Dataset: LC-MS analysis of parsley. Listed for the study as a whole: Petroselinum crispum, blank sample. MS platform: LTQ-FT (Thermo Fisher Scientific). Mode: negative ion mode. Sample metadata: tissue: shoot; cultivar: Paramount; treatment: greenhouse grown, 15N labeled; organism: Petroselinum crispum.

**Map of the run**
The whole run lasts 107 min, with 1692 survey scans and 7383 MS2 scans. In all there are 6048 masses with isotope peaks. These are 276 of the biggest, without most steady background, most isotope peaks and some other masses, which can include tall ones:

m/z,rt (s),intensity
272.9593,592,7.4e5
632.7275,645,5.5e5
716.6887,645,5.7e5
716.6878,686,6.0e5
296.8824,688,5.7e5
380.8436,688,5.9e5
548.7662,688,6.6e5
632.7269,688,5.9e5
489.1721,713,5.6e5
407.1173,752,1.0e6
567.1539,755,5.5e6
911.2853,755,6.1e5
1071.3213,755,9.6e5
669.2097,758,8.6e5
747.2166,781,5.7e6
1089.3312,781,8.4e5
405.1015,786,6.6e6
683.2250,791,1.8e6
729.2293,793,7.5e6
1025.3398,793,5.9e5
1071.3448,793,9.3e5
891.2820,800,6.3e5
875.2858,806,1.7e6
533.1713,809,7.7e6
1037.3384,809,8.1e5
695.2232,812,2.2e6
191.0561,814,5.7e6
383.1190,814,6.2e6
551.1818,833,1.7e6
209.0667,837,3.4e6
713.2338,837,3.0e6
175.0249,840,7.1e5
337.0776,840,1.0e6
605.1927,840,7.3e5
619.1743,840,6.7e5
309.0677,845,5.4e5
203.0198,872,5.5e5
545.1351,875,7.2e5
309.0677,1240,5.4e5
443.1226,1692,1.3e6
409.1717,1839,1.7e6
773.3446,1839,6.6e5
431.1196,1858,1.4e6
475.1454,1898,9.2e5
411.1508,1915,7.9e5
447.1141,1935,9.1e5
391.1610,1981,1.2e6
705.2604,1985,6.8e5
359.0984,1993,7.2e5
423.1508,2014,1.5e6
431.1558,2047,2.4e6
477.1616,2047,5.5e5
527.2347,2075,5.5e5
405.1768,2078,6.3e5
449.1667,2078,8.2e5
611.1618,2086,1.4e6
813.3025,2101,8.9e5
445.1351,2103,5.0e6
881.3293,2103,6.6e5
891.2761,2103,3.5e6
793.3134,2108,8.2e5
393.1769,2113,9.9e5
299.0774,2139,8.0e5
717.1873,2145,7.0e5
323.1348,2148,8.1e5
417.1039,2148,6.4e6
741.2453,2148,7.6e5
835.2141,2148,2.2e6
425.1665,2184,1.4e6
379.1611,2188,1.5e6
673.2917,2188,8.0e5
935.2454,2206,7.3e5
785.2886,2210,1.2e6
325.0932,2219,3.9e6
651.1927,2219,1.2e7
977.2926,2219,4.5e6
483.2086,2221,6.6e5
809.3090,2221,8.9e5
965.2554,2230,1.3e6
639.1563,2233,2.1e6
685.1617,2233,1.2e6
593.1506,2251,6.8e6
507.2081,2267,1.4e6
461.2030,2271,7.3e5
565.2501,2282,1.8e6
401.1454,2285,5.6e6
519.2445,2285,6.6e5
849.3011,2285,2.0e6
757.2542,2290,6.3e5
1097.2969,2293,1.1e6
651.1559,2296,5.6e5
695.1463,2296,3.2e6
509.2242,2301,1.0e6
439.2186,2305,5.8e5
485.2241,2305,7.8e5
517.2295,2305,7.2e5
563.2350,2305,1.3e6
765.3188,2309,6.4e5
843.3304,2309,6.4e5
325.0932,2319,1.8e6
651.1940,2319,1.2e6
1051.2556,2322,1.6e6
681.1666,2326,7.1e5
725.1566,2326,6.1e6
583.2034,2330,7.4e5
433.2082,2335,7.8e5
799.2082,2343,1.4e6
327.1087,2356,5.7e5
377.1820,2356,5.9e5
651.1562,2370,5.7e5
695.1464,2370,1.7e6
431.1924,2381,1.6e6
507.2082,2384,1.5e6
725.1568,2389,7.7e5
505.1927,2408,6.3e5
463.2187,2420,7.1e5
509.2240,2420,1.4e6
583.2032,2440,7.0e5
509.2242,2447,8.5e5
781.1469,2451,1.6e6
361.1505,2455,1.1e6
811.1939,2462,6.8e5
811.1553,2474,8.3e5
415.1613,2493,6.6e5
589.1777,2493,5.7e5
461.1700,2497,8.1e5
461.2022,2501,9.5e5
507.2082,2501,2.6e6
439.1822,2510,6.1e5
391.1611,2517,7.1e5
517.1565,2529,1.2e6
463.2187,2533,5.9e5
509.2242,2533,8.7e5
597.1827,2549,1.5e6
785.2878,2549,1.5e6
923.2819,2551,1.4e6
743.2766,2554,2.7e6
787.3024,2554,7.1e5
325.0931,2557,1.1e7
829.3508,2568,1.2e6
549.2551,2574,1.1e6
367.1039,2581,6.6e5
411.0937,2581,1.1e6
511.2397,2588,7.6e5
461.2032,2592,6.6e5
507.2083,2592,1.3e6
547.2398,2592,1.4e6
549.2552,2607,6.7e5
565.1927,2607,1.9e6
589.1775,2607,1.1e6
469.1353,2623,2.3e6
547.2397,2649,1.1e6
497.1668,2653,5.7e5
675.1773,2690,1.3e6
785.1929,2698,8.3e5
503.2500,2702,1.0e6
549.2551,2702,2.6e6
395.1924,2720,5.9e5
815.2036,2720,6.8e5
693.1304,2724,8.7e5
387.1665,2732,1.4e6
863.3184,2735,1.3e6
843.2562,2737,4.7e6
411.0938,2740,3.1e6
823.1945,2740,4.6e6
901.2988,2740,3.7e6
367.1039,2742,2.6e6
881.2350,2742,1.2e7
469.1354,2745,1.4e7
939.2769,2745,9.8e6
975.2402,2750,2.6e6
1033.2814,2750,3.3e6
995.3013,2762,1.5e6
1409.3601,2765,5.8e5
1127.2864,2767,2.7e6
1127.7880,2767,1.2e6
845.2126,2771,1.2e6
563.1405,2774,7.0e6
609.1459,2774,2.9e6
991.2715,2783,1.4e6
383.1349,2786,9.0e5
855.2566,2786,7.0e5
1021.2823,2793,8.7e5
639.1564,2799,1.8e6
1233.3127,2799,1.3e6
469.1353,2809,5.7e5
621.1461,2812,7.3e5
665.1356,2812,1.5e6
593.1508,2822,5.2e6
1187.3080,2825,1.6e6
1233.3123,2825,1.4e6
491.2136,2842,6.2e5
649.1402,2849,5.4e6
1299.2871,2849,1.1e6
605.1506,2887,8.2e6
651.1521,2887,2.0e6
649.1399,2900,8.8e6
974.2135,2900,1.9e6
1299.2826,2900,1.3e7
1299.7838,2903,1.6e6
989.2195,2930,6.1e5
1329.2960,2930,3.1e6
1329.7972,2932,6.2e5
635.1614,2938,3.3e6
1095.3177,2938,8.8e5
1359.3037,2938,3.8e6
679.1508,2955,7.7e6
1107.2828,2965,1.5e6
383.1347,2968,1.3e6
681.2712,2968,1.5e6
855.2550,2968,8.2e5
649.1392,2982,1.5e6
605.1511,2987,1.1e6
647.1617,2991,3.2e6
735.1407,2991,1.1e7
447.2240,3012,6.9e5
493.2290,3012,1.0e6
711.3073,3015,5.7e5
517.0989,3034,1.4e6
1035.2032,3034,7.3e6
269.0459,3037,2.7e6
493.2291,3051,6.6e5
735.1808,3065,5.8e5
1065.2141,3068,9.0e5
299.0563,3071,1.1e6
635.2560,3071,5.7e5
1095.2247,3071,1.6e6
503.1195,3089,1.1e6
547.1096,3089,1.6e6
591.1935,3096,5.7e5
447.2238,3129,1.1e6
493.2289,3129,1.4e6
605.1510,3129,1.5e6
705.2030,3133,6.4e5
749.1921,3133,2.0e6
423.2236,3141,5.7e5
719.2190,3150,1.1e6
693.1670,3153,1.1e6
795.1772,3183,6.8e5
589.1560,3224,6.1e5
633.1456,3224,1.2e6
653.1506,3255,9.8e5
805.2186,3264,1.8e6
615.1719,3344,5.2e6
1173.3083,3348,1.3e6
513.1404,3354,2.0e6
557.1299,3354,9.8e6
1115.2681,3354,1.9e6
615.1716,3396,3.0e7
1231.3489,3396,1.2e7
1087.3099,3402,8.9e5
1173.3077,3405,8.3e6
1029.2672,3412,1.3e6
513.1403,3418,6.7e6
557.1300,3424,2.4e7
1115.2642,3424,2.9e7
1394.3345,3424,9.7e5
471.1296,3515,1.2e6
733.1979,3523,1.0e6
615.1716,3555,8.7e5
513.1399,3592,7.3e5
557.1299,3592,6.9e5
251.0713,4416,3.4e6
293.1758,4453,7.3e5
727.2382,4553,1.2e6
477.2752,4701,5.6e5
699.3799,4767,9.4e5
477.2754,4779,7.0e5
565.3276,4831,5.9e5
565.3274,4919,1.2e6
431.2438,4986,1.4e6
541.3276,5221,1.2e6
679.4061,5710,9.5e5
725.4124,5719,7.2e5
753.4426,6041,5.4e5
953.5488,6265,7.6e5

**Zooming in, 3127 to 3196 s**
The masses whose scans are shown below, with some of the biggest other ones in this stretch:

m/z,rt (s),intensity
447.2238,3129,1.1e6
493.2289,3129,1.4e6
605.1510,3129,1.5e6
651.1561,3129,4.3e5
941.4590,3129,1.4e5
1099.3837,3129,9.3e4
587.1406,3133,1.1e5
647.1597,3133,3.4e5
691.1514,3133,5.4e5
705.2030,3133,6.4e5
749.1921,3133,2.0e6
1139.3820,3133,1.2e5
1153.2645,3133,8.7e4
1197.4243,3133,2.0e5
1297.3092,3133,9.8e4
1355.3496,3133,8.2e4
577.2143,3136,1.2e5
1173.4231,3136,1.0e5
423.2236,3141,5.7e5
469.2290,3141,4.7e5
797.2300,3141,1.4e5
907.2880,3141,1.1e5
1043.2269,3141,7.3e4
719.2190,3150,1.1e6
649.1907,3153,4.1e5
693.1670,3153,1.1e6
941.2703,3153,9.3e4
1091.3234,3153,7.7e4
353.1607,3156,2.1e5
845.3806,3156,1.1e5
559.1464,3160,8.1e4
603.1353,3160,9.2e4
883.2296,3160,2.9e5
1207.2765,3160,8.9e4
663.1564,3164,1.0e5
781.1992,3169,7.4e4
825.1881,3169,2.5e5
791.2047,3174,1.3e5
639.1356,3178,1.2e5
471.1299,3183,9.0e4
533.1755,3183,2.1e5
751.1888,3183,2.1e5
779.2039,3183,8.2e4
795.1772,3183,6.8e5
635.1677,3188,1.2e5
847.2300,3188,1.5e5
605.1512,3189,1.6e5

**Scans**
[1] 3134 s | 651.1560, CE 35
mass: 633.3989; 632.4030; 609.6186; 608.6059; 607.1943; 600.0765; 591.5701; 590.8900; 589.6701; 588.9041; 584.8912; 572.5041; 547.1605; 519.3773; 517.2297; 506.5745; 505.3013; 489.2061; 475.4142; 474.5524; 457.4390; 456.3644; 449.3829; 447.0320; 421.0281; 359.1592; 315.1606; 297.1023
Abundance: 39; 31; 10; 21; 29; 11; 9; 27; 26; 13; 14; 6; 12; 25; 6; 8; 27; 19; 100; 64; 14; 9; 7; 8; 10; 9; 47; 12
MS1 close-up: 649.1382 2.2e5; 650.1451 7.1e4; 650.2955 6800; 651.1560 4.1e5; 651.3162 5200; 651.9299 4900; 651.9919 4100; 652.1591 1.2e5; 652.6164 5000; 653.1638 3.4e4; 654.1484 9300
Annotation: Ion formula probably C29H31O17-. Some main peaks are unassigned, so the spectrum may be mixed.

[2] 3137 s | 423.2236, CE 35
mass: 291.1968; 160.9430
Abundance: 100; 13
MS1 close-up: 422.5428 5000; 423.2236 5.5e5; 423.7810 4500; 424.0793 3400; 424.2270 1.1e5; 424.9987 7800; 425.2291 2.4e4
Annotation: The ion is C19H35O10-. A better scan would help confirm this.
Chance of each structure for C19H36O10 [M-H]-: CCCCCCCCOC1OC(COC2OCC(O)C(O)C2O)C(O)C(O)C1O 0.09; CCCCCCCCOC1OC(CO)C(O)C(O)C1OC1OCC(O)C(O)C1O 0.04; something else 0.87
Peak assignments: 291.1968 C18H27O3-

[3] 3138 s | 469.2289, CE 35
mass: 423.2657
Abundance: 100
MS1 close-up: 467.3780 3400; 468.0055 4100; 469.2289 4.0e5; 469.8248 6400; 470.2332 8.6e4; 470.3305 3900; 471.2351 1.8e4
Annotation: The ion is C20H37O12-. Another ion of the same compound would help confirm this. Some main peaks are unassigned, so the spectrum may be mixed.

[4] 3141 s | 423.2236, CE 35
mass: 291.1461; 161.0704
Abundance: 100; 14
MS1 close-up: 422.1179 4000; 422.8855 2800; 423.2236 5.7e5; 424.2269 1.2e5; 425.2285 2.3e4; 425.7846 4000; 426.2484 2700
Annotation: The ion is C19H35O10-. A better scan would help confirm this.
Chance of each structure for C19H36O10 [M-H]-: CCCCCCCCOC1OC(COC2OCC(O)C(O)C2O)C(O)C(O)C1O 0.09; CCCCCCCCOC1OC(CO)C(O)C(O)C1OC1OCC(O)C(O)C1O 0.04; something else 0.87
Peak assignments: 291.1461 C13H23O7-

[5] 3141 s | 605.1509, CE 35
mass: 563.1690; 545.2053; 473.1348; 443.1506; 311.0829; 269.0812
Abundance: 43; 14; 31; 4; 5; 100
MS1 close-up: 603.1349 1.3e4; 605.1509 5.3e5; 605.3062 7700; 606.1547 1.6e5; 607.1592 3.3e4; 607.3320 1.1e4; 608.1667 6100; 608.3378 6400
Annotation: Ion formula probably C28H29O15-. A better scan would help confirm this.
Peak assignments: 269.0812 C16H13O4-

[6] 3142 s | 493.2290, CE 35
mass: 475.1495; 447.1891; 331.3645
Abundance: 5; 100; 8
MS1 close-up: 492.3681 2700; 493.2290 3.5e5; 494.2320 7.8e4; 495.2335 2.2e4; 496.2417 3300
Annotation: Ion formula probably C22H37O12-. A better scan would help confirm this.
Peak assignments: 447.1891 C20H31O11- loss of C2H6O

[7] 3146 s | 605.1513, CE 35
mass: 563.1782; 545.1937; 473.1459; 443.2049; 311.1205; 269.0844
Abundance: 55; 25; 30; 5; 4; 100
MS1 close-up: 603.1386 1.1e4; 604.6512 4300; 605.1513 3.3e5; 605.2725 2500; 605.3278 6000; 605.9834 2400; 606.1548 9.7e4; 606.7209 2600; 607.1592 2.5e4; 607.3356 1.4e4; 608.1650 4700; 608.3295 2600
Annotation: Ion formula probably C28H29O15-. A better scan would help confirm this.

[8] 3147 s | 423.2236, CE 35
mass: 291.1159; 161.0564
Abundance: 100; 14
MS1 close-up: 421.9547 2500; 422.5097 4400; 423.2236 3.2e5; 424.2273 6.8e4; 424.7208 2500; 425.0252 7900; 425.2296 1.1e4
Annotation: The ion is C19H35O10-. A better scan would help confirm this. Some main peaks are unassigned, so the spectrum may be mixed.

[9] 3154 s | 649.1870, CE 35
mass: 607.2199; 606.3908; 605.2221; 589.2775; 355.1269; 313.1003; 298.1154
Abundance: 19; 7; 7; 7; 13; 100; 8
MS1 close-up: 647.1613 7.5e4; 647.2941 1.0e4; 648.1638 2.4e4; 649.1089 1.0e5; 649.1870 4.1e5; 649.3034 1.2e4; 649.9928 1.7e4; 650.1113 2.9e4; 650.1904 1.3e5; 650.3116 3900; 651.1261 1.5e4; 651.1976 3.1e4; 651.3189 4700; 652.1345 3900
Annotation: Candidate ion formulas, none certain: C29H33N2O15- 0.14.

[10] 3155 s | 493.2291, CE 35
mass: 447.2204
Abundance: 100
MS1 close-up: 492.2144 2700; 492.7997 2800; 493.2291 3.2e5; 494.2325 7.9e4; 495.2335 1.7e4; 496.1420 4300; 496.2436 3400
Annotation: Ion formula probably C22H37O12-. A better scan would help confirm this.

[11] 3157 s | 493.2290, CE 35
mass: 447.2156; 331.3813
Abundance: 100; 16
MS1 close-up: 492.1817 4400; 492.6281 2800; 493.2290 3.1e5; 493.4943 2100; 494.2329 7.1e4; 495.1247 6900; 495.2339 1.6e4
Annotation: Ion formula probably C22H37O12-. A better scan would help confirm this. Some main peaks are unassigned, so the spectrum may be mixed.

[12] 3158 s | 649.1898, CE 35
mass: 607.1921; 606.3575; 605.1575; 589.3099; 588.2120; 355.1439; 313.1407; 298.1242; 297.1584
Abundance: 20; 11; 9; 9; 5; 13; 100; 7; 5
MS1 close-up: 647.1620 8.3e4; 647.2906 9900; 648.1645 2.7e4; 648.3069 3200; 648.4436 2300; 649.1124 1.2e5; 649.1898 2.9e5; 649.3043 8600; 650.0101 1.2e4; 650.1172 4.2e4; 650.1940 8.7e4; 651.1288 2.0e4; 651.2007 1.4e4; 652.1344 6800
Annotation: Candidate ion formulas, none certain: C29H33N2O15- 0.10.

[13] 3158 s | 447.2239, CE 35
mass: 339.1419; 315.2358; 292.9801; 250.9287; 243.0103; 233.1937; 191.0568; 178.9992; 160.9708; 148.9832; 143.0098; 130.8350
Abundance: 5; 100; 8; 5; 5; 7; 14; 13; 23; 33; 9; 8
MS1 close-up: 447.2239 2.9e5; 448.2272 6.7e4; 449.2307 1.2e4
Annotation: Ion formula probably C21H35O10-. Another ion of the same compound would help confirm this. Some main peaks are unassigned, so the spectrum may be mixed.

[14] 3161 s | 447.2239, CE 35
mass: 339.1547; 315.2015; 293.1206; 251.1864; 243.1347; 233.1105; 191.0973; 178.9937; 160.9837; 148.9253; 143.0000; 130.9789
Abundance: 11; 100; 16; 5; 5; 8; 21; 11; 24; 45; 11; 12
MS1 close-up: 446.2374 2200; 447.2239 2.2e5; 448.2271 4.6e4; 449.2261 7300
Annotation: Ion formula probably C21H35O10-. A better scan would help confirm this. Some main peaks are unassigned, so the spectrum may be mixed.

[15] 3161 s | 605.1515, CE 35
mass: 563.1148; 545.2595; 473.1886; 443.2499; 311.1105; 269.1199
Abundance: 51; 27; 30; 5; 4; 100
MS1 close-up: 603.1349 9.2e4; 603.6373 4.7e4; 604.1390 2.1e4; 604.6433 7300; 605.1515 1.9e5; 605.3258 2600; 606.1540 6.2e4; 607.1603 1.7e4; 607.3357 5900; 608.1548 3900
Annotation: Ion formula probably C28H29O15-. A better scan would help confirm this. Some main peaks are unassigned, so the spectrum may be mixed.

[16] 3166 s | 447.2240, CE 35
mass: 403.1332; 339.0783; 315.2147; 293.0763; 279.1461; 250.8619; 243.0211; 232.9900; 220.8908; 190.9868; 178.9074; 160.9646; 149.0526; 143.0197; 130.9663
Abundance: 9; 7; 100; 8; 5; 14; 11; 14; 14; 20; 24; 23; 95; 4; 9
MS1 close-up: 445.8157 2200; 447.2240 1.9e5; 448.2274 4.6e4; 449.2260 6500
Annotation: Ion formula probably C21H35O10-. A better scan would help confirm this. Some main peaks are unassigned, so the spectrum may be mixed.

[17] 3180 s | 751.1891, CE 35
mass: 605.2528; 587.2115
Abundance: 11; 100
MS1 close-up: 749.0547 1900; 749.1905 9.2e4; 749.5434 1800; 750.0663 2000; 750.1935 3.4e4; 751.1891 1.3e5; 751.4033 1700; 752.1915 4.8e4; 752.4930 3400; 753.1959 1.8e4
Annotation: The ion is C37H35O17-. A better scan would help confirm this. Some main peaks are unassigned, so the spectrum may be mixed.

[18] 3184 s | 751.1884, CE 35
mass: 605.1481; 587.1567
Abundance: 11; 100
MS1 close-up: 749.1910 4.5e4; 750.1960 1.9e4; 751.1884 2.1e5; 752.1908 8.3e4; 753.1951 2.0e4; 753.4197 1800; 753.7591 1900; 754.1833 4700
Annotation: Ion formula probably C37H35O17-.
Peak assignments: 605.1481 C35H25O10-; 587.1567 C32H27O11-

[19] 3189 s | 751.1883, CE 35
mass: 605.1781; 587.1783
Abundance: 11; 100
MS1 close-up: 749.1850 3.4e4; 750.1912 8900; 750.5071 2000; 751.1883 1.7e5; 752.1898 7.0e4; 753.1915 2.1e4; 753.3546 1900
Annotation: Ion formula probably C37H35O17-. A better scan would help confirm this.
Peak assignments: 587.1783 C29H31O13-

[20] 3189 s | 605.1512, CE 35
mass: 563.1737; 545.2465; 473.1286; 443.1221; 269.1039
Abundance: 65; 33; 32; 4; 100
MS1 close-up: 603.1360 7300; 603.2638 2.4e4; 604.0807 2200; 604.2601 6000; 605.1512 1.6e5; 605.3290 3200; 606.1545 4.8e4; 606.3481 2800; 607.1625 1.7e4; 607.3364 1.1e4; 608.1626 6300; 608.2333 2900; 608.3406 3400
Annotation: Ion formula probably C28H29O15-. A better scan would help confirm this.
Peak assignments: 473.1286 C20H25O13-; 269.1039 C13H17O6-

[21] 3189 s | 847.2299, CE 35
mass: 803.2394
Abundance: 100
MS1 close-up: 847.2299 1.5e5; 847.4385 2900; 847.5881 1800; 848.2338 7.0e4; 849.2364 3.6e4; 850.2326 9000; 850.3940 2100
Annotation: Ion formula probably C39H43O21-.
Peak assignments: 803.2394 C38H43O19- loss of CO2

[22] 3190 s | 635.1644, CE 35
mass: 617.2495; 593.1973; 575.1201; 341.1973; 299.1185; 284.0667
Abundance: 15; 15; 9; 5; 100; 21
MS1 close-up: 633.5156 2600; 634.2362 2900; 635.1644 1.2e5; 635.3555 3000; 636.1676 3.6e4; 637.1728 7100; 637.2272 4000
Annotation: Ion formula probably C29H31O16-. A better scan would help confirm this. Some main peaks are unassigned, so the spectrum may be mixed.

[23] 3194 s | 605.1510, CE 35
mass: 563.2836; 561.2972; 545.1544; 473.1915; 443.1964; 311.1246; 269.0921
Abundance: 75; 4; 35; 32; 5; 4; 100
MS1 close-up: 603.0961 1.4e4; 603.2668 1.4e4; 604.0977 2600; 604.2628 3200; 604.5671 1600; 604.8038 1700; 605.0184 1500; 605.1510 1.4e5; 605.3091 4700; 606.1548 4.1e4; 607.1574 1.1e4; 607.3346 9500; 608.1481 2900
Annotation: Ion formula probably C28H29O15-. A better scan would help confirm this. Some main peaks are unassigned, so the spectrum may be mixed.

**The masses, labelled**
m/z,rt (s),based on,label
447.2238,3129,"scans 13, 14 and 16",tentatively C21H35O10- (the spectrum may be mixed)
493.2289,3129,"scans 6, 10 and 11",tentatively C22H37O12-
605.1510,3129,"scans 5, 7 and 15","tentatively C28H29O15-, which with 651.1561 and 587.1406 fits [M-H]- of C28H30O15"
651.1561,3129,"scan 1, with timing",probably [M+HCOO]- of the molecule that gives 605.1510 (tentatively C28H30O15)
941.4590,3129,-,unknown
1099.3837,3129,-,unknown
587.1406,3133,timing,probably [M-H-H2O]- of the molecule that gives 605.1510 (tentatively C28H30O15)
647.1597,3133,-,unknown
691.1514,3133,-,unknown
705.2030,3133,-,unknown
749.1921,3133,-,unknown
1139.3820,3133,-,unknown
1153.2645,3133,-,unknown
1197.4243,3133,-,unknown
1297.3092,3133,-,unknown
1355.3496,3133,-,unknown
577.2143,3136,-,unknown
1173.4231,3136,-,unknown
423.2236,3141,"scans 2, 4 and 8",probably C19H35O10-
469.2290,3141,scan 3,probably C20H37O12- (the spectrum may be mixed)
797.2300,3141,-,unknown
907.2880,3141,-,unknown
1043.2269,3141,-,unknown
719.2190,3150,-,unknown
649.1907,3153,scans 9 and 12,unknown
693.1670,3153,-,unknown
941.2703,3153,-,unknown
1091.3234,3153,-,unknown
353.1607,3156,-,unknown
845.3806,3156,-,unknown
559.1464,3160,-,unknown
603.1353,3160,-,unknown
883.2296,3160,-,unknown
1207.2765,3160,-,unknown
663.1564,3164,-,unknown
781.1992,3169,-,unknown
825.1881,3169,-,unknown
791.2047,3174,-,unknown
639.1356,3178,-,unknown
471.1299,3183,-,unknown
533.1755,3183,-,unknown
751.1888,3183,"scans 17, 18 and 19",probably C37H35O17- (the spectrum may be mixed)
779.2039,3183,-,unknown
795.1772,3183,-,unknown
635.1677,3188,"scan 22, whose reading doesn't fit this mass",unknown
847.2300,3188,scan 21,tentatively C39H43O21-
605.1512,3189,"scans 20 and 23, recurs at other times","tentatively C28H29O15- (perhaps background, or a peak's tail)"

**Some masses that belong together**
- At 3129 s, 3 masses probably come from one molecule, C28H30O15: 605.1510 [M-H]-, 651.1561 [M+HCOO]- and 587.1406 [M-H-H2O]-.